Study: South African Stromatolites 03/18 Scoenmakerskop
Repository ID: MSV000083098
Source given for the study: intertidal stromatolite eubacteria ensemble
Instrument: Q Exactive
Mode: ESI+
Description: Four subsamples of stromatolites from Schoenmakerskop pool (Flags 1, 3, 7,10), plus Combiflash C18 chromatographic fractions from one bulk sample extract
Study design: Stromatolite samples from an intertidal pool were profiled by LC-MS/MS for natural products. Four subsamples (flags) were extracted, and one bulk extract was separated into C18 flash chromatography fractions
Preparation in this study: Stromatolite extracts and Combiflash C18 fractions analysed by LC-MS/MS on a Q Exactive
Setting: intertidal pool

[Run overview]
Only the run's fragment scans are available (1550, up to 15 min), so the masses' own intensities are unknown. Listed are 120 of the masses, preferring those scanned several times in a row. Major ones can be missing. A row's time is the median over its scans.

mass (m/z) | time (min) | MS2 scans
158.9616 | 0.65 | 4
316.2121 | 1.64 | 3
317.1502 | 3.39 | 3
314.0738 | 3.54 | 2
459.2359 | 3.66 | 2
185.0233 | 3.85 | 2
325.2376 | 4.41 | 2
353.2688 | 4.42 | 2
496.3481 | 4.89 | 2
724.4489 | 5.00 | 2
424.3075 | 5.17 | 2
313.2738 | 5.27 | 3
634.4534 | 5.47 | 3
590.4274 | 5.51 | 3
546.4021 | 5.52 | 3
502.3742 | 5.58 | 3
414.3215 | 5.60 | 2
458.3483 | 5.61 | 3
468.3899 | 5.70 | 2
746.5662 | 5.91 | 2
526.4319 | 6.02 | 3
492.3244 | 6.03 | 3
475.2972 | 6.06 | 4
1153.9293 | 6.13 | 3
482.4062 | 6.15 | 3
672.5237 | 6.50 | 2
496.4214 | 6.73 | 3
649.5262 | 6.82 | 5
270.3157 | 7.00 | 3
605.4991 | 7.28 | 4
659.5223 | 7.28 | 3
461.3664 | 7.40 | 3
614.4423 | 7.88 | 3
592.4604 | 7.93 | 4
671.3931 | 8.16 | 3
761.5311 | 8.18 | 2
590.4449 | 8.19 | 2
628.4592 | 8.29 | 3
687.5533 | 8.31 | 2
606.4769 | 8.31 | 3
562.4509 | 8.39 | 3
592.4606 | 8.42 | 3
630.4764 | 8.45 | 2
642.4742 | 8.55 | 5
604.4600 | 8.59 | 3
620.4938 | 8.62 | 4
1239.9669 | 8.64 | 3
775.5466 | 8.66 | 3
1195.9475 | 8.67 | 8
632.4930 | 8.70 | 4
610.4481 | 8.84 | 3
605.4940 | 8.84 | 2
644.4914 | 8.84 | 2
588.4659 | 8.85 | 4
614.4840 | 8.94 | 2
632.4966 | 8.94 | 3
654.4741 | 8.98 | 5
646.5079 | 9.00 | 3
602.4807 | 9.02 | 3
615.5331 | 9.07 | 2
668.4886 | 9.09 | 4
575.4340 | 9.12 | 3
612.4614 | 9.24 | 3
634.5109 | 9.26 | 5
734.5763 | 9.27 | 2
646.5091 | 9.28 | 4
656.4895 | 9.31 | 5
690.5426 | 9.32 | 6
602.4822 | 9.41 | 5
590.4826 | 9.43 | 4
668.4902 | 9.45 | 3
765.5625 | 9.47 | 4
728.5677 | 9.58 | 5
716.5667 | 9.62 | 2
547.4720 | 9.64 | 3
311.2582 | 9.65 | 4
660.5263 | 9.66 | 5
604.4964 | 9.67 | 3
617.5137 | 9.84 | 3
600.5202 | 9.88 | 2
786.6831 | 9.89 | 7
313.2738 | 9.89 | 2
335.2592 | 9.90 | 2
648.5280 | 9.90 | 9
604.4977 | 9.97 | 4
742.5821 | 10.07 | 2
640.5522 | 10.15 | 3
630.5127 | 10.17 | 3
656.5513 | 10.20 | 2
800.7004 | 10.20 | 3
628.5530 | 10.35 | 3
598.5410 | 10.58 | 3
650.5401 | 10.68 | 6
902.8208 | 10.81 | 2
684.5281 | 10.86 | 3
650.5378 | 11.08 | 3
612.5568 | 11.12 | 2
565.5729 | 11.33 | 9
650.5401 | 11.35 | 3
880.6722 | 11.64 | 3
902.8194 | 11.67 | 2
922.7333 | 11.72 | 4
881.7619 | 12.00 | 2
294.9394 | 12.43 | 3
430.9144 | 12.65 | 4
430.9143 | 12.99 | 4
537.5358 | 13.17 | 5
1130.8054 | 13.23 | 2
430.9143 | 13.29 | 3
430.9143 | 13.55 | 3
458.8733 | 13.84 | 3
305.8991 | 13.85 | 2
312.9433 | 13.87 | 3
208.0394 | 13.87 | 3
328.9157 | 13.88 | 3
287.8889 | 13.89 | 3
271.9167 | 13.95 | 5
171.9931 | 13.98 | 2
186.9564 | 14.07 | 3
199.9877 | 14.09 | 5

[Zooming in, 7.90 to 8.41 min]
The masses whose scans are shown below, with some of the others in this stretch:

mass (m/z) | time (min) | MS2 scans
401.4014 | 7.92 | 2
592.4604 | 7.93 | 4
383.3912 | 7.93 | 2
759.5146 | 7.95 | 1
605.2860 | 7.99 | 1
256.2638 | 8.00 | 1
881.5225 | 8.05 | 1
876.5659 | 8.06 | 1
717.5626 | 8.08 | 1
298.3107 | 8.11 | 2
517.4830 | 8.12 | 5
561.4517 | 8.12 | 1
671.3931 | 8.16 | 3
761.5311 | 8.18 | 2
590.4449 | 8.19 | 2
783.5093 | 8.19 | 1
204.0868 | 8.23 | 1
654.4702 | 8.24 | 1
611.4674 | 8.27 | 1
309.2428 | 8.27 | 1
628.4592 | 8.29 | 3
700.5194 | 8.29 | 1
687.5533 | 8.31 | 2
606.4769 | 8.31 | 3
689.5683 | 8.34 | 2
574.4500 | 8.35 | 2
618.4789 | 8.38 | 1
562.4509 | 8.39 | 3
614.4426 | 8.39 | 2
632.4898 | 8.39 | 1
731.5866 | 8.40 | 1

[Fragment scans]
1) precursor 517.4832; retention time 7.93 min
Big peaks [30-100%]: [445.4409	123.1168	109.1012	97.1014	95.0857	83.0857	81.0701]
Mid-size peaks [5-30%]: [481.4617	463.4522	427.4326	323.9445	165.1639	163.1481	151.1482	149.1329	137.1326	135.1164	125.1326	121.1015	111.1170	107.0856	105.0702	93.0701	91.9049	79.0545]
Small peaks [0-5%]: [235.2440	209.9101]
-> Ion C31H65O5+, likely [M+H]+ of C31H64O5; structure open. Likely class: Fatty Acyls.
Annotated peaks:
481.4617 C31H61O3+ loss of 2 H2O
463.4522 C31H59O2+ loss of 3 H2O
445.4409 C31H57O+
165.1639 C12H21+
163.1481 C12H19+
151.1482 C11H19+
149.1329 C11H17+
137.1326 C10H17+
135.1164 C10H15+
125.1326 C9H17+
111.1170 C8H15+
109.1012 C8H13+
107.0856 C8H11+
105.0702 C8H9+
97.1014 C7H13+
95.0857 C7H11+
93.0701 C7H9+
83.0857 C6H11+
81.0701 C6H9+
79.0545 C6H7+

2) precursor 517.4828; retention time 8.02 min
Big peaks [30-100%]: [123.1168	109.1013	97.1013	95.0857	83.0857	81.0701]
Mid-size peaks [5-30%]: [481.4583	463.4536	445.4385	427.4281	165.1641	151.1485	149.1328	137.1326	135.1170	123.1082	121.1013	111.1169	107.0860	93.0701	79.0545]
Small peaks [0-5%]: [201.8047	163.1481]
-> Ion C31H65O5+, likely [M+H]+ of C31H64O5; structure open. Likely class: Fatty Acyls.
Annotated peaks:
165.1641 C12H21+
163.1481 C12H19+
151.1485 C11H19+
149.1328 C11H17+
137.1326 C10H17+
135.1170 C10H15+
111.1169 C8H15+
109.1013 C8H13+
107.0860 C8H11+
97.1013 C7H13+
95.0857 C7H11+
93.0701 C7H9+
83.0857 C6H11+
81.0701 C6H9+
79.0545 C6H7+

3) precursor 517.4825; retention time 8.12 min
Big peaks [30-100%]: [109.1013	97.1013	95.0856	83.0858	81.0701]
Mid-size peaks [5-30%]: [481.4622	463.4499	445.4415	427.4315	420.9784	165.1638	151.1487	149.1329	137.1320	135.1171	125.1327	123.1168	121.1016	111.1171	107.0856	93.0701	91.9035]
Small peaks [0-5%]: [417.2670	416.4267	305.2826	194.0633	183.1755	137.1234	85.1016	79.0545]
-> Ion C31H65O5+, likely [M+H]+ of C31H64O5; structure open. Likely class: Fatty Acyls.
Annotated peaks:
481.4622 C31H61O3+ loss of 2 H2O
463.4499 C31H59O2+ loss of 3 H2O
445.4415 C31H57O+
427.4315 C31H55+
183.1755 C12H23O+
165.1638 C12H21+
151.1487 C11H19+
149.1329 C11H17+
137.1320 C10H17+
135.1171 C10H15+
125.1327 C9H17+
111.1171 C8H15+
109.1013 C8H13+
107.0856 C8H11+
97.1013 C7H13+
95.0856 C7H11+
93.0701 C7H9+
85.1016 C6H13+
83.0858 C6H11+
81.0701 C6H9+

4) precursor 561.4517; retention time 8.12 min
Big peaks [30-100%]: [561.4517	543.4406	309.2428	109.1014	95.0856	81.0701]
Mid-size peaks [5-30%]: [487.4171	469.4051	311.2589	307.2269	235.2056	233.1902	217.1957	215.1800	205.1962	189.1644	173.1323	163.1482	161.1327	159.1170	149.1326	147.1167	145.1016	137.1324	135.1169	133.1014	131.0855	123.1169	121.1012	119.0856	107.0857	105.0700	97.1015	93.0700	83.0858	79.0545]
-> Ion formula C35H61O5+; adduct and structure open. Likely class: Glycerolipids.
Annotated peaks:
561.4517 C35H61O5+ (precursor)
543.4406 C35H59O4+ loss of H2O
469.4051 C32H53O2+ loss of C3H8O3
311.2589 C19H35O3+
309.2428 C19H33O3+
307.2269 C19H31O3+
235.2056 C16H27O+
233.1902 C16H25O+
217.1957 C16H25+
215.1800 C16H23+
205.1962 C15H25+
189.1644 C14H21+
173.1323 C13H17+
163.1482 C12H19+
161.1327 C12H17+
159.1170 C12H15+
149.1326 C11H17+
147.1167 C11H15+
145.1016 C11H13+
137.1324 C10H17+
135.1169 C10H15+
133.1014 C10H13+
131.0855 C10H11+
119.0856 C9H11+
109.1014 C8H13+
107.0857 C8H11+
105.0700 C8H9+
97.1015 C7H13+
95.0856 C7H11+
93.0700 C7H9+
83.0858 C6H11+
81.0701 C6H9+
79.0545 C6H7+

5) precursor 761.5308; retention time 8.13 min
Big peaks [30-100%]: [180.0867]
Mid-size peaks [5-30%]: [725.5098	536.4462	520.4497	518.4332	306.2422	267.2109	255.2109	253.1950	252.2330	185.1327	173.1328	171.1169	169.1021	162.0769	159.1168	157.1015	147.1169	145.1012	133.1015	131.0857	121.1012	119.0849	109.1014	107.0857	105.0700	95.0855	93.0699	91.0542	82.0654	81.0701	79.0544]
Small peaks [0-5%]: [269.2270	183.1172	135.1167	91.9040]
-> Fragments with one fitting formula: 173.1328 C13H17+, 171.1169 C13H15+, 159.1168 C12H15+, 157.1015 C12H13+, 147.1169 C11H15+, 145.1012 C11H13+, 133.1015 C10H13+, 131.0857 C10H11+, 109.1014 C8H13+, 107.0857 C8H11+, 105.0700 C8H9+, 95.0855 C7H11+, 93.0699 C7H9+, 91.0542 C7H7+, 82.0654 C5H8N+, 81.0701 C6H9+, 79.0544 C6H7+. No confident formula. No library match.

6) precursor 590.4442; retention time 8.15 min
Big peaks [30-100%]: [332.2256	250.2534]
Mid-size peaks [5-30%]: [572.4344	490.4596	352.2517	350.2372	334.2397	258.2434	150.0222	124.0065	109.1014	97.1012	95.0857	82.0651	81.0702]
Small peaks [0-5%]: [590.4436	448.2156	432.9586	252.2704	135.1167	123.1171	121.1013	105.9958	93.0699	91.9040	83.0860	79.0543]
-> Ion C32H64NO6S+, likely [M+H]+ of C32H63NO6S; structure open. Likely class: Fatty Acyls.
Annotated peaks:
590.4436 C32H64NO6S+ (precursor)
572.4344 C32H62NO5S+ loss of H2O
352.2517 C17H38NO4S+
350.2372 C17H36NO4S+
332.2256 C17H34NO3S+
258.2434 C15H32NO2+
250.2534 C17H32N+
150.0222 C4H8NO3S+
124.0065 C2H6NO3S+
109.1014 C8H13+
97.1012 C7H13+
95.0857 C7H11+
82.0651 C5H8N+
81.0702 C6H9+
Chance of each structure:
CC(C)CCCCCCCCCC=CC(O)C(CS(=O)(=O)O)NC(=O)C(O)CCCCCCCCCCC(C)C as [M+H]+, p=0.44
CCCCCCCCCCCCC=CC(O)C(CS(=O)(=O)O)NC(=O)C(O)CCCCCCCCCCCCC as [M+H]+, p=0.10
RIF-1, CC(C)CCCCCCCCCCC(O)C(=O)NC(CS(=O)(=O)O)C(O)CC(O)CCCCCCCCCC(C)C as [M+H-H2O]+, p=0.03
none of these, p=0.43

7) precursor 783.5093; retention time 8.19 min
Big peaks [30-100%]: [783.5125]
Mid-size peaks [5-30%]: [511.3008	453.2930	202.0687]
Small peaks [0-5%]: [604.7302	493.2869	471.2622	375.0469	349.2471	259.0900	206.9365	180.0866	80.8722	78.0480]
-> Best ion formula, uncertain: C48H70NaO7+. What was isolated is the M+2 isotope of that ion.

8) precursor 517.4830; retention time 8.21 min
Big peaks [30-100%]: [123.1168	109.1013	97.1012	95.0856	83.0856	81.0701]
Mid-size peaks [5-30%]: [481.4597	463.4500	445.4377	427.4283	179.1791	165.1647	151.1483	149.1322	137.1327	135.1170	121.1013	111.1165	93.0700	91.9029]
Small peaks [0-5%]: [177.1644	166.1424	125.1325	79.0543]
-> Ion C31H65O5+, likely [M+H]+ of C31H64O5; structure open. Likely class: Fatty Acyls.
Annotated peaks:
463.4500 C31H59O2+ loss of 3 H2O
179.1791 C13H23+
177.1644 C13H21+
165.1647 C12H21+
151.1483 C11H19+
149.1322 C11H17+
137.1327 C10H17+
135.1170 C10H15+
125.1325 C9H17+
111.1165 C8H15+
109.1013 C8H13+
97.1012 C7H13+
95.0856 C7H11+
93.0700 C7H9+
83.0856 C6H11+
81.0701 C6H9+
79.0543 C6H7+

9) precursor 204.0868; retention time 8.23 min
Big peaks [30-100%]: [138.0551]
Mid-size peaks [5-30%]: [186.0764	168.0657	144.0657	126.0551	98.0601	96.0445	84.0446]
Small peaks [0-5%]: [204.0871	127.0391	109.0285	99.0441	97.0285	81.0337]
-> C8H15NO6, seen as [M+H-H2O]+. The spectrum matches N-acetylglucosamine, CC(O)=NC1C(O)OC(CO)C(O)C1O (MSI level 2). Ambiguous: N-Acetyl-D-Mannosamine (CC(=O)NC(C=O)C(O)C(O)C(O)CO) fits too. Belongs to Organic oxygen compounds / Organooxygen compounds.
Annotated peaks:
204.0871 C8H14NO5+ (precursor)
186.0764 C8H12NO4+ loss of H2O
168.0657 C8H10NO3+ loss of 2 H2O
144.0657 C6H10NO3+ loss of C2H4O2
138.0551 C7H8NO2+
127.0391 C6H7O3+ loss of C2H7NO2
126.0551 C6H8NO2+ loss of C2H6O3
109.0285 C6H5O2+
99.0441 C5H7O2+ loss of C3H7NO3
98.0601 C5H8NO+ loss of C3H6O4
97.0285 C5H5O2+ loss of C3H9NO3
96.0445 C5H6NO+ loss of C3H8O4
84.0446 C4H6NO+ loss of C4H8O4
81.0337 C5H5O+ loss of C3H9NO4

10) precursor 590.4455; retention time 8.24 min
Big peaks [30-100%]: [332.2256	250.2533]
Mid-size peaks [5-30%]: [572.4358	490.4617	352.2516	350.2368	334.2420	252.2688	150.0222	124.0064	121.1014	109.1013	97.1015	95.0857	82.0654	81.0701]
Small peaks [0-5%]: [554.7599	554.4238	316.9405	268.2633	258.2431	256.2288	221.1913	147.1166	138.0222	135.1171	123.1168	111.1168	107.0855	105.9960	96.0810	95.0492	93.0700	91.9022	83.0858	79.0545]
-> Ion C32H64NO6S+, likely [M+H]+ of C32H63NO6S; structure open. Likely class: Fatty Acyls.
Annotated peaks:
572.4358 C32H62NO5S+ loss of H2O
490.4617 C32H60NO2+
352.2516 C17H38NO4S+
350.2368 C17H36NO4S+
334.2420 C17H36NO3S+
332.2256 C17H34NO3S+
252.2688 C17H34N+
250.2533 C17H32N+
150.0222 C4H8NO3S+
124.0064 C2H6NO3S+
109.1013 C8H13+
107.0855 C8H11+
97.1015 C7H13+
95.0857 C7H11+
83.0858 C6H11+
82.0654 C5H8N+
81.0701 C6H9+
Chance of each structure for C32H63NO6S [M+H]+:
CC(C)CCCCCCCCCCCC(O)C(CS(=O)(=O)O)NC(=O)C(=O)CCCCCCCCCCC(C)C, p=0.19
CCCCCC=CCCCCCCC(O)C(=O)NC(CS(=O)(=O)O)C(O)CCCCCCCCCCCCCC, p=0.09
none of these, p=0.72

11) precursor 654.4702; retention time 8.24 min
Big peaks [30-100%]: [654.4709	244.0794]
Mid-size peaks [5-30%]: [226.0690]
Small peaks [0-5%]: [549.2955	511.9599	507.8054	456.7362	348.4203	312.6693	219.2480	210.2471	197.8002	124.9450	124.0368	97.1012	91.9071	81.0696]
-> Formula candidates: C33H69NO9P+, score 0.21. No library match.

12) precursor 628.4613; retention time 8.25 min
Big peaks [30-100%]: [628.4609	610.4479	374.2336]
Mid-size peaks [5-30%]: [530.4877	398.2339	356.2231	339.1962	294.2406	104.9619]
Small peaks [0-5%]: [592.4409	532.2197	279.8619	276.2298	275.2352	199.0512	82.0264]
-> Best ion formula, uncertain: C33H67NNaO6S+.
Annotated peaks:
628.4609 C33H67NNaO6S+ (precursor)
610.4479 C33H65NNaO5S+ loss of H2O
398.2339 C19H37NNaO4S+
374.2336 C17H37NNaO4S+
356.2231 C17H35NNaO3S+
294.2406 C16H33NNaO2+
276.2298 C16H31NNaO+
275.2352 C17H32NaO+
104.9619 H2NaO3S+
82.0264 C2H5NNaO+

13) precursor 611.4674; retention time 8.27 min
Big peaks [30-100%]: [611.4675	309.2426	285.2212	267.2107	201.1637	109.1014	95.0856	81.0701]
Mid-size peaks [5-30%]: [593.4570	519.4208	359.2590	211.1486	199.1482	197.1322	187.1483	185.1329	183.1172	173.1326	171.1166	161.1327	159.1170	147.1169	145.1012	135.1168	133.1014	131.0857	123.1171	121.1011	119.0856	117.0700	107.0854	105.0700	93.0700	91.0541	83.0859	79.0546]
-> Ion C39H63O5+, likely [M+H]+ of C39H62O5; structure open. Likely class: Glycerolipids.
Annotated peaks:
611.4675 C39H63O5+ (precursor)
593.4570 C39H61O4+ loss of H2O
519.4208 C36H55O2+ loss of C3H8O3
359.2590 C23H35O3+
309.2426 C19H33O3+
285.2212 C20H29O+
267.2107 C20H27+
211.1486 C16H19+
201.1637 C15H21+
199.1482 C15H19+
197.1322 C15H17+
187.1483 C14H19+
185.1329 C14H17+
183.1172 C14H15+
173.1326 C13H17+
171.1166 C13H15+
161.1327 C12H17+
159.1170 C12H15+
147.1169 C11H15+
145.1012 C11H13+
135.1168 C10H15+
133.1014 C10H13+
131.0857 C10H11+
119.0856 C9H11+
117.0700 C9H9+
109.1014 C8H13+
107.0854 C8H11+
105.0700 C8H9+
95.0856 C7H11+
93.0700 C7H9+
91.0541 C7H7+
83.0859 C6H11+
81.0701 C6H9+
79.0546 C6H7+

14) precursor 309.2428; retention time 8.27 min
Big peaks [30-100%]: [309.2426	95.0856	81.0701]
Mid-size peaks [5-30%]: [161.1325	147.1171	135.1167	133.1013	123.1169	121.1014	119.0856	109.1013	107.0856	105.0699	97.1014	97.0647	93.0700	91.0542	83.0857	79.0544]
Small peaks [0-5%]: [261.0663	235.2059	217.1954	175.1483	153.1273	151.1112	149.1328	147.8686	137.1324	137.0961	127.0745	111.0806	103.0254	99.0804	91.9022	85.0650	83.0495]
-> Ion formula C19H33O3+; adduct and structure open.
Annotated peaks:
309.2426 C19H33O3+ (precursor)
235.2059 C16H27O+ loss of C3H6O2
217.1954 C16H25+ loss of C3H8O3
175.1483 C13H19+ loss of C6H14O3
161.1325 C12H17+ loss of C7H16O3
153.1273 C10H17O+ loss of C9H16O2
151.1112 C10H15O+ loss of C9H18O2
149.1328 C11H17+ loss of C8H16O3
147.1171 C11H15+ loss of C8H18O3
137.1324 C10H17+ loss of C9H16O3
137.0961 C9H13O+ loss of C10H20O2
135.1167 C10H15+ loss of C9H18O3
133.1013 C10H13+ loss of C9H20O3
119.0856 C9H11+ loss of C10H22O3
111.0806 C7H11O+ loss of C12H22O2
109.1013 C8H13+
107.0856 C8H11+
105.0699 C8H9+
99.0804 C6H11O+
97.1014 C7H13+
97.0647 C6H9O+
95.0856 C7H11+
93.0700 C7H9+
91.0542 C7H7+
85.0650 C5H9O+
83.0857 C6H11+
81.0701 C6H9+
79.0544 C6H7+

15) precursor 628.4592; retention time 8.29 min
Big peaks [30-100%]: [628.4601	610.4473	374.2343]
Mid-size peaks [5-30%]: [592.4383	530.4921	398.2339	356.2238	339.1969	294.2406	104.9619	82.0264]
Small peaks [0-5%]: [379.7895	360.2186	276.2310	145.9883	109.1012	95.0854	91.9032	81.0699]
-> Best ion formula, uncertain: C33H67NNaO6S+.
Annotated peaks:
628.4601 C33H67NNaO6S+ (precursor)
610.4473 C33H65NNaO5S+ loss of H2O
530.4921 C33H65NNaO2+ loss of H2O4S
398.2339 C19H37NNaO4S+
374.2343 C17H37NNaO4S+
360.2186 C16H35NNaO4S+
356.2238 C17H35NNaO3S+
294.2406 C16H33NNaO2+
276.2310 C16H31NNaO+
145.9883 C2H5NNaO3S+
104.9619 H2NaO3S+
95.0854 C7H11+
82.0264 C2H5NNaO+
81.0699 C6H9+

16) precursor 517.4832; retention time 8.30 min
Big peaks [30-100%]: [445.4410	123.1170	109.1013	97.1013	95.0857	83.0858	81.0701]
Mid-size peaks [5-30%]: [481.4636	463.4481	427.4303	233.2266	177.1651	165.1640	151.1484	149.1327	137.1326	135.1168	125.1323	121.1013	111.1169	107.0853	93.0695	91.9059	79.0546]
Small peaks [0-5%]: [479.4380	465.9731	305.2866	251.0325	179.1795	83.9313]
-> Ion C31H65O5+, likely [M+H]+ of C31H64O5; structure open. Likely class: Fatty Acyls.
Annotated peaks:
481.4636 C31H61O3+ loss of 2 H2O
445.4410 C31H57O+
427.4303 C31H55+
233.2266 C17H29+
179.1795 C13H23+
165.1640 C12H21+
151.1484 C11H19+
149.1327 C11H17+
137.1326 C10H17+
135.1168 C10H15+
125.1323 C9H17+
111.1169 C8H15+
109.1013 C8H13+
107.0853 C8H11+
97.1013 C7H13+
95.0857 C7H11+
93.0695 C7H9+
83.0858 C6H11+
81.0701 C6H9+
79.0546 C6H7+

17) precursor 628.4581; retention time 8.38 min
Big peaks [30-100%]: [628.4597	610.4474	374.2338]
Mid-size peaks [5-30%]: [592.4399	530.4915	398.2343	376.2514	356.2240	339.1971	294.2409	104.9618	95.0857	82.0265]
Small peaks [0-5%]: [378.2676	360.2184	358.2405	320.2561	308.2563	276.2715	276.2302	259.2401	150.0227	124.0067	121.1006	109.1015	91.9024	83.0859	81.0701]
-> Best ion formula, uncertain: C33H67NNaO6S+.
Annotated peaks:
628.4597 C33H67NNaO6S+ (precursor)
610.4474 C33H65NNaO5S+ loss of H2O
530.4915 C33H65NNaO2+ loss of H2O4S
398.2343 C19H37NNaO4S+
378.2676 C19H40NO4S+
376.2514 C19H38NO4S+
374.2338 C17H37NNaO4S+
360.2184 C16H35NNaO4S+
358.2405 C19H36NO3S+
356.2240 C17H35NNaO3S+
320.2561 C18H35NNaO2+
294.2409 C16H33NNaO2+
276.2302 C16H31NNaO+
124.0067 C2H6NO3S+
109.1015 C8H13+
104.9618 H2NaO3S+
95.0857 C7H11+
83.0859 C6H11+
82.0265 C2H5NNaO+
81.0701 C6H9+

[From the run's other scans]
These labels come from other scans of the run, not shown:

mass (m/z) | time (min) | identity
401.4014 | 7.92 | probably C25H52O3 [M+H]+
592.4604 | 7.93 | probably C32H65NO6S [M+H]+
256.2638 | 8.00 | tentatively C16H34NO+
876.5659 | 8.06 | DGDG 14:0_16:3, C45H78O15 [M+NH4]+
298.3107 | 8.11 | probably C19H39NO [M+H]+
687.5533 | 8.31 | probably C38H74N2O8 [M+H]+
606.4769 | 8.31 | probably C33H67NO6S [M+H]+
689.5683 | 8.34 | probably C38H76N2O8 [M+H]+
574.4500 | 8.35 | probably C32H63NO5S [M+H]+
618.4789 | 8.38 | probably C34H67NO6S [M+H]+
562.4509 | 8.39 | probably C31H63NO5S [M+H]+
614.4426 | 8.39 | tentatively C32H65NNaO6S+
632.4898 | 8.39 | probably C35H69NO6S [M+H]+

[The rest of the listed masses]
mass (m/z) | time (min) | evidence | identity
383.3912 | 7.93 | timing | probably [M+H-H2O]+ of the molecule that gives 401.4014 (C25H52O3)
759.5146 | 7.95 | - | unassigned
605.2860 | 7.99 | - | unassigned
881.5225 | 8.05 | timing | probably [M+Na]+ of the molecule that gives 876.5659 (DGDG 14:0_16:3)
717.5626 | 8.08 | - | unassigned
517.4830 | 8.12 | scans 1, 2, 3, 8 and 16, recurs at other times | probably C31H64O5 [M+H]+ (perhaps background, or a peak's tail)
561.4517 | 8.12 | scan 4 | C35H61O5+
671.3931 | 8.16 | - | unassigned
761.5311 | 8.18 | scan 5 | unassigned
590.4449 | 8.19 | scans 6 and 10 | probably C32H63NO6S [M+H]+
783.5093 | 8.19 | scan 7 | perhaps an isotope peak of C48H70NaO7+
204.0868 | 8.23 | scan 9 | putatively N-acetylglucosamine or an isomer, C8H15NO6 [M+H-H2O]+
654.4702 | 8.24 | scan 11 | unassigned
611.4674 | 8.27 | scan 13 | probably C39H62O5 [M+H]+
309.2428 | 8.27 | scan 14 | C19H33O3+
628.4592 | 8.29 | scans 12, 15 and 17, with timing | probably [M+Na]+ of the molecule that gives 606.4769 (C33H67NO6S)
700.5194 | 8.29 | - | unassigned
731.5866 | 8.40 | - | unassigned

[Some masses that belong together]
- At 7.92 min, 2 masses probably come from one molecule, C25H52O3: 401.4014 [M+H]+ and 383.3912 [M+H-H2O]+.
- At 8.06 min, 2 masses probably come from one molecule, DGDG 14:0_16:3 (C45H78O15): 876.5659 [M+NH4]+ and 881.5225 [M+Na]+.
- At 8.31 min, 2 masses probably come from one molecule, C33H67NO6S: 606.4769 [M+H]+ and 628.4592 [M+Na]+.